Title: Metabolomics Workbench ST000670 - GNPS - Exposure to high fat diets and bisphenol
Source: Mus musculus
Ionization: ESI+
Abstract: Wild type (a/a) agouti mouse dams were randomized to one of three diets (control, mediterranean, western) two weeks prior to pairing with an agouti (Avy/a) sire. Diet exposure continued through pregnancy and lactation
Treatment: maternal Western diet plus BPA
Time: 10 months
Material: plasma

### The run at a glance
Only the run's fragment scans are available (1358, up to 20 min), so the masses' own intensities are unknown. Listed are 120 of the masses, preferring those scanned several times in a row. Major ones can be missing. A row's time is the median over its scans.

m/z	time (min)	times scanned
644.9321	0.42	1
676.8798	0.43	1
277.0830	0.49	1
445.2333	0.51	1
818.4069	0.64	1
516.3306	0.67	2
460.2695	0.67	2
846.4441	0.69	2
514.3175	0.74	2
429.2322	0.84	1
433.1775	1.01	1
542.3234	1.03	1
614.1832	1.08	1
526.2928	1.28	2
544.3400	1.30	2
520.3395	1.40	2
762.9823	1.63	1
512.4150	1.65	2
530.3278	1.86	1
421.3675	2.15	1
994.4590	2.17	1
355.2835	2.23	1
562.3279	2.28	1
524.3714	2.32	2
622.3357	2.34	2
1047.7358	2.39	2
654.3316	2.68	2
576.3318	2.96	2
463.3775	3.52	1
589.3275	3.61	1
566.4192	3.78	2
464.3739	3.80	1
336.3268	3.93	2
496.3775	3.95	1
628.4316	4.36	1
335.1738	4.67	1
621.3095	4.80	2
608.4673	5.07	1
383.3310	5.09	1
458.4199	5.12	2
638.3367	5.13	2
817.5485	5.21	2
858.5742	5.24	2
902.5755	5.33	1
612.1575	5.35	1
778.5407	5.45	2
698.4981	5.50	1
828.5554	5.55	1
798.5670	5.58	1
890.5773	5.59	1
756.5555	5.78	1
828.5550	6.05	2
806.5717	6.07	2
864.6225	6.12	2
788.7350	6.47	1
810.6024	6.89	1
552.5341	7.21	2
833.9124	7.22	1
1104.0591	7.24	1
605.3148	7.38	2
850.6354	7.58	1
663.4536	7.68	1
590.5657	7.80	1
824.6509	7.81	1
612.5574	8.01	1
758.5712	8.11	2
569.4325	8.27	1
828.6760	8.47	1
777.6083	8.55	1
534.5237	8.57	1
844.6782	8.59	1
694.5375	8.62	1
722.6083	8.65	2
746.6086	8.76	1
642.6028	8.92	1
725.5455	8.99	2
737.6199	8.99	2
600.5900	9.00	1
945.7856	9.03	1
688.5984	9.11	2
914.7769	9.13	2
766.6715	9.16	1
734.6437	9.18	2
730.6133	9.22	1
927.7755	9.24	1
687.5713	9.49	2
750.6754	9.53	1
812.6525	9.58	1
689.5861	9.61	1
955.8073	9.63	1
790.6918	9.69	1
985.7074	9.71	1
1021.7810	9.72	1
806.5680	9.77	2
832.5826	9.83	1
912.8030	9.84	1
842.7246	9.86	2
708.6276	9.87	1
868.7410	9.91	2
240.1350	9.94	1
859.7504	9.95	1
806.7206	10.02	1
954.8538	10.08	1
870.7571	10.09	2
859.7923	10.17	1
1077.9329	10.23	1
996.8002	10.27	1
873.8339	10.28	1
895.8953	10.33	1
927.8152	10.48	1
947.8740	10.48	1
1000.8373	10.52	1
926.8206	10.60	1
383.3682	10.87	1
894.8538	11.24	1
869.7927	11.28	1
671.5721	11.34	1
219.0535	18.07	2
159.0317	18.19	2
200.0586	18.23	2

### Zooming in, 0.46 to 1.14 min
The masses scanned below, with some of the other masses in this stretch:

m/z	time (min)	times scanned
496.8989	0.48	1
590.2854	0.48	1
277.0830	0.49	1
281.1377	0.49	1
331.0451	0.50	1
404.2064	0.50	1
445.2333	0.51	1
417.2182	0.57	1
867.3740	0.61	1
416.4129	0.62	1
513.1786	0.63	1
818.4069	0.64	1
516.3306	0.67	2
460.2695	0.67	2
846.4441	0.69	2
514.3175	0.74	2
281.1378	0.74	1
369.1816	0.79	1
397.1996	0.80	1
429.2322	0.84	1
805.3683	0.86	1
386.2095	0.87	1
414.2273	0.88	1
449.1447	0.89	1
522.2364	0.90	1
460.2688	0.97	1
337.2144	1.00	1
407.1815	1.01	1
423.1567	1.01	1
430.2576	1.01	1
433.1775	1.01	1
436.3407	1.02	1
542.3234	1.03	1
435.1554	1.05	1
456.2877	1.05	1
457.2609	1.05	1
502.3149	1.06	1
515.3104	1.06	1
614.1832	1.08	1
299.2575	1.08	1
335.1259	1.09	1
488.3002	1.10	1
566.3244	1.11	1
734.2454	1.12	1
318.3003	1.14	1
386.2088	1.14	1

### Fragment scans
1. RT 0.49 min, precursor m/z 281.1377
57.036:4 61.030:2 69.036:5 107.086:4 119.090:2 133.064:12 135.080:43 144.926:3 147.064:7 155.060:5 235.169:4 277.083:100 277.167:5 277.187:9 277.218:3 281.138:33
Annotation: Best ion formula, uncertain: C15H21O5+. A better scan would help confirm this.

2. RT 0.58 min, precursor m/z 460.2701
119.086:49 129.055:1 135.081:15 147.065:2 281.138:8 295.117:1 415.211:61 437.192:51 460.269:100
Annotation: Best ion formula, uncertain: C26H38NO6+.
Assigned peaks:
  119.086 C9H11+
  135.081 C9H11O+
  281.138 C15H21O5+
  415.211 C24H31O6+ (loss of C2H7N)
  460.269 precursor

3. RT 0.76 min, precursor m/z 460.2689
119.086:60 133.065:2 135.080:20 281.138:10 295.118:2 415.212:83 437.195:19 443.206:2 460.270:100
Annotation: Best ion formula, uncertain: C26H38NO6+.
Assigned peaks:
  119.086 C9H11+
  135.080 C9H11O+
  281.138 C15H21O5+
  415.212 C24H31O6+ (loss of C2H7N)
  460.270 precursor

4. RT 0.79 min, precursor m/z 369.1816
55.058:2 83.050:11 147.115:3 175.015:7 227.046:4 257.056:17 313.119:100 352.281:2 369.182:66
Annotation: Best ion formula, uncertain: C21H25N2O4+.
Assigned peaks:
  83.050 C5H7O+
  257.056 C13H9N2O4+
  313.119 C17H17N2O4+ (loss of C4H8)
  369.182 precursor

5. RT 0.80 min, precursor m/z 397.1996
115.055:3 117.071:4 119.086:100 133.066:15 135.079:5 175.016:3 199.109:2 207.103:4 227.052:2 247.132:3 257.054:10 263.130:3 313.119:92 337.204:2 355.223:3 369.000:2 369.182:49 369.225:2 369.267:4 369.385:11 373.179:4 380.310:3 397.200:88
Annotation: Best ion formula, uncertain: C24H29O5+. A better scan would help confirm this.

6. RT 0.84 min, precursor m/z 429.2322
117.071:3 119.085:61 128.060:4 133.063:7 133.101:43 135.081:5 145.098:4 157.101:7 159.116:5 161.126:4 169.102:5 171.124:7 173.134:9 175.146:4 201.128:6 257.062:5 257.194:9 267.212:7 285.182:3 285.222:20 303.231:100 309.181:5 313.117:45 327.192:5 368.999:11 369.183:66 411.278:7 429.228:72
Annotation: Best ion formula, uncertain: C25H33O6+. A better scan would help confirm this.

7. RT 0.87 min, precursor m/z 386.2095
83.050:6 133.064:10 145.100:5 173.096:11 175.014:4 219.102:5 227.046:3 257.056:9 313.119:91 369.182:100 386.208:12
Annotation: Best ion formula, uncertain: C19H33NO5P+.
Assigned peaks:
  83.050 C5H7O+
  133.064 C9H9O+
  145.100 C11H13+
  173.096 C12H13O+
  257.056 C11H14O5P+
  313.119 C15H22O5P+ (loss of C4H11N)
  369.182 C19H30O5P+ (loss of NH3)
  386.208 precursor

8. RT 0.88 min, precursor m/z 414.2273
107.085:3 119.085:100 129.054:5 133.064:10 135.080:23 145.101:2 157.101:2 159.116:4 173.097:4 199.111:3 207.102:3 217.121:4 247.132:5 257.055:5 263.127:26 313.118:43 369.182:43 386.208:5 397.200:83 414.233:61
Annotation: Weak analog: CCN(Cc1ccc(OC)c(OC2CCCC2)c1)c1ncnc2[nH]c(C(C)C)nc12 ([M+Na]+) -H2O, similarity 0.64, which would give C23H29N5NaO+. Losses from the precursor: NH3 to 397.200.

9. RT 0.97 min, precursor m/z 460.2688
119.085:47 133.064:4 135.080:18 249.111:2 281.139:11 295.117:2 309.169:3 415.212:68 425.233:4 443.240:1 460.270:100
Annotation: Best ion formula, uncertain: C26H38NO6+.
Assigned peaks:
  119.085 C9H11+
  133.064 C9H9O+
  135.080 C9H11O+
  281.139 C15H21O5+
  309.169 C17H25O5+
  415.212 C24H31O6+ (loss of C2H7N)
  425.233 C26H33O5+ (loss of H2O + NH3)
  460.270 precursor

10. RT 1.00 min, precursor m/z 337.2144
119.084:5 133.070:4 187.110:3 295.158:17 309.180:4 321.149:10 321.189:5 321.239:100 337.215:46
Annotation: Best ion formula, uncertain: C18H34KO3+. Another ion of the same compound would help confirm this. Much of the strong signal is not assigned to this ion.

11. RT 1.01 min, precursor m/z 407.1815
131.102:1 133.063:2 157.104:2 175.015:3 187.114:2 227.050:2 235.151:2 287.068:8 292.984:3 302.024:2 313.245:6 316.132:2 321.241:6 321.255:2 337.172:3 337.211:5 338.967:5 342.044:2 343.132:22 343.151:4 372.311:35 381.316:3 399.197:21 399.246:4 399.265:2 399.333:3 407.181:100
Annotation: Best ion formula, uncertain: C23H28NaO5+. Another ion of the same compound would help confirm this.

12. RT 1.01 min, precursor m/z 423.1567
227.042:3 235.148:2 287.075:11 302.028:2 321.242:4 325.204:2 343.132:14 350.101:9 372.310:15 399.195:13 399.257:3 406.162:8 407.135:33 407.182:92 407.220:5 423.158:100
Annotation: Best ion formula, uncertain: C23H28KO5+. Another ion of the same compound would help confirm this. Much of the strong signal is not assigned to this ion.

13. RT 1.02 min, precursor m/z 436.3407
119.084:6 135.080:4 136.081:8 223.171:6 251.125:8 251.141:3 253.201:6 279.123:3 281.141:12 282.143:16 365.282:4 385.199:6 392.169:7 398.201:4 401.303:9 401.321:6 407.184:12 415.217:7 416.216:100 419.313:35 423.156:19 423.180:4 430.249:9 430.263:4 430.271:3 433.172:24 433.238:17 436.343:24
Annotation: Ion formula C26H46NO4+; adduct and structure open. A better scan would help confirm this. Much of the strong signal is not assigned to this ion.

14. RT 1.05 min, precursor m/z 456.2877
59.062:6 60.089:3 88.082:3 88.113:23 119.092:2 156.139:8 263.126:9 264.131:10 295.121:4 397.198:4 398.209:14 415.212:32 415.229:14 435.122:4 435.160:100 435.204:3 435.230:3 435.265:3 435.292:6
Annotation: Low-mass fragments fit 156.139 C9H18NO+, 88.113 C5H14N+, 59.062 C2H7N2+.

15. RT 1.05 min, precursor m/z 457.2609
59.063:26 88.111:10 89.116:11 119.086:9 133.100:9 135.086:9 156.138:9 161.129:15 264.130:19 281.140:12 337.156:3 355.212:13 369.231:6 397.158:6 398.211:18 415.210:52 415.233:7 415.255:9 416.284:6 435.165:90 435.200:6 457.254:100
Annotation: Low-mass fragments fit 119.086 C9H11+, 88.111 C5H14N+.

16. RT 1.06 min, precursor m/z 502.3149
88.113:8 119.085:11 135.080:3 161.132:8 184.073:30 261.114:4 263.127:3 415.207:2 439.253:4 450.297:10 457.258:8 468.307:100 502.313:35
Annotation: Tentative formulas, best first: C22H49NO9P+ 0.34. Low-mass fragments fit 88.113 C5H14N+.

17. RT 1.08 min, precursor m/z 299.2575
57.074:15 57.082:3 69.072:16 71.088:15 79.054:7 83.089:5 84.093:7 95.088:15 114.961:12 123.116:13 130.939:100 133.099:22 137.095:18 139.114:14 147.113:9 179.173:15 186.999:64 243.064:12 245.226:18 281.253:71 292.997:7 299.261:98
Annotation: C18H35O3+; most likely C18H34O3 as [M+H]+. No structure assigned. Much of the strong signal is not assigned to this ion.

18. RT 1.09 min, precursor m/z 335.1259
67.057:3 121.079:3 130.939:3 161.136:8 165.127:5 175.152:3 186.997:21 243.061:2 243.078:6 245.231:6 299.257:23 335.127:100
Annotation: Ion formula C19H20NaO4+; adduct and structure open. Another ion of the same compound would help confirm this.

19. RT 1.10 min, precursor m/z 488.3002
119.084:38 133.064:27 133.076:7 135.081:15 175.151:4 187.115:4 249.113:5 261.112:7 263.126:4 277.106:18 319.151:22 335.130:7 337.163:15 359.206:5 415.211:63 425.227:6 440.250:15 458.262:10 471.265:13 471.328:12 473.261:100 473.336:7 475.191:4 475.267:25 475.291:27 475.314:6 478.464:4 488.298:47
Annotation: Best ion formula, uncertain: C28H42NO6+. A better scan would help confirm this.
Assigned peaks:
  119.084 C9H11+
  133.064 C9H9O+
  135.081 C9H11O+
  249.113 C14H17O4+
  261.112 C15H17O4+
  263.126 C15H19O4+
  277.106 C15H17O5+
  337.163 C18H25O6+
  415.211 C24H31O6+ (loss of C4H11N)
  488.298 precursor

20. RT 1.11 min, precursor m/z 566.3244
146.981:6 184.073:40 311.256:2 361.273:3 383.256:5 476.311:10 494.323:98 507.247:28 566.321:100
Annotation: Ion formula C28H50NNaO7P+; adduct and structure open.

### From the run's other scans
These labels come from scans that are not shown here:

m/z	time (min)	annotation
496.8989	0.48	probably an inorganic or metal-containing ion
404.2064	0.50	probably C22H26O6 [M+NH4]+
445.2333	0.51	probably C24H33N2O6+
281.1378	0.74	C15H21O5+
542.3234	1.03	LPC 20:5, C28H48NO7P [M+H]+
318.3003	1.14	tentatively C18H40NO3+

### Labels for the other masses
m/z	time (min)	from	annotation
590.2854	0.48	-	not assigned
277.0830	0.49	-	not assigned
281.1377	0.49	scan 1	tentatively C15H21O5+
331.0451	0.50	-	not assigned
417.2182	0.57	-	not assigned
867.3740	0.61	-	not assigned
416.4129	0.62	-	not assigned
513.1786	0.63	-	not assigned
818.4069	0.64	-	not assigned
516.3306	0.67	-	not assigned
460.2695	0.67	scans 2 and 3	tentatively C26H38NO6+
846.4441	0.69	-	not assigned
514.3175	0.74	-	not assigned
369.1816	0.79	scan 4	tentatively C21H25N2O4+
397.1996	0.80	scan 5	tentatively C24H29O5+
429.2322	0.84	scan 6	tentatively C25H33O6+
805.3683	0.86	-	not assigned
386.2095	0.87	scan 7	tentatively C19H33NO5P+
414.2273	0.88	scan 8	not assigned
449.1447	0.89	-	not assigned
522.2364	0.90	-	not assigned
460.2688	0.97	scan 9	tentatively C26H38NO6+
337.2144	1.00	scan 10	tentatively C18H34KO3+ (the spectrum may be mixed)
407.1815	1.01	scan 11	tentatively C23H28NaO5+
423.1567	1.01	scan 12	tentatively C23H28KO5+ (the spectrum may be mixed)
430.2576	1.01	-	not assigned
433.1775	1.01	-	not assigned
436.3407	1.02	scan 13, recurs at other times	probably C26H46NO4+ (the spectrum may be mixed) (perhaps background, or a peak's tail)
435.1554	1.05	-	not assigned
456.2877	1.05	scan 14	not assigned
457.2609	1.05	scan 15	not assigned
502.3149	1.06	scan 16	not assigned
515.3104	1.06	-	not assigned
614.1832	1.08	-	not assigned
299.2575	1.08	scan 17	probably C18H34O3 [M+H]+ (the spectrum may be mixed)
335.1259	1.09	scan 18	probably C19H20NaO4+
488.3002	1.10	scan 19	tentatively C28H42NO6+
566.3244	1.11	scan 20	probably C28H50NNaO7P+
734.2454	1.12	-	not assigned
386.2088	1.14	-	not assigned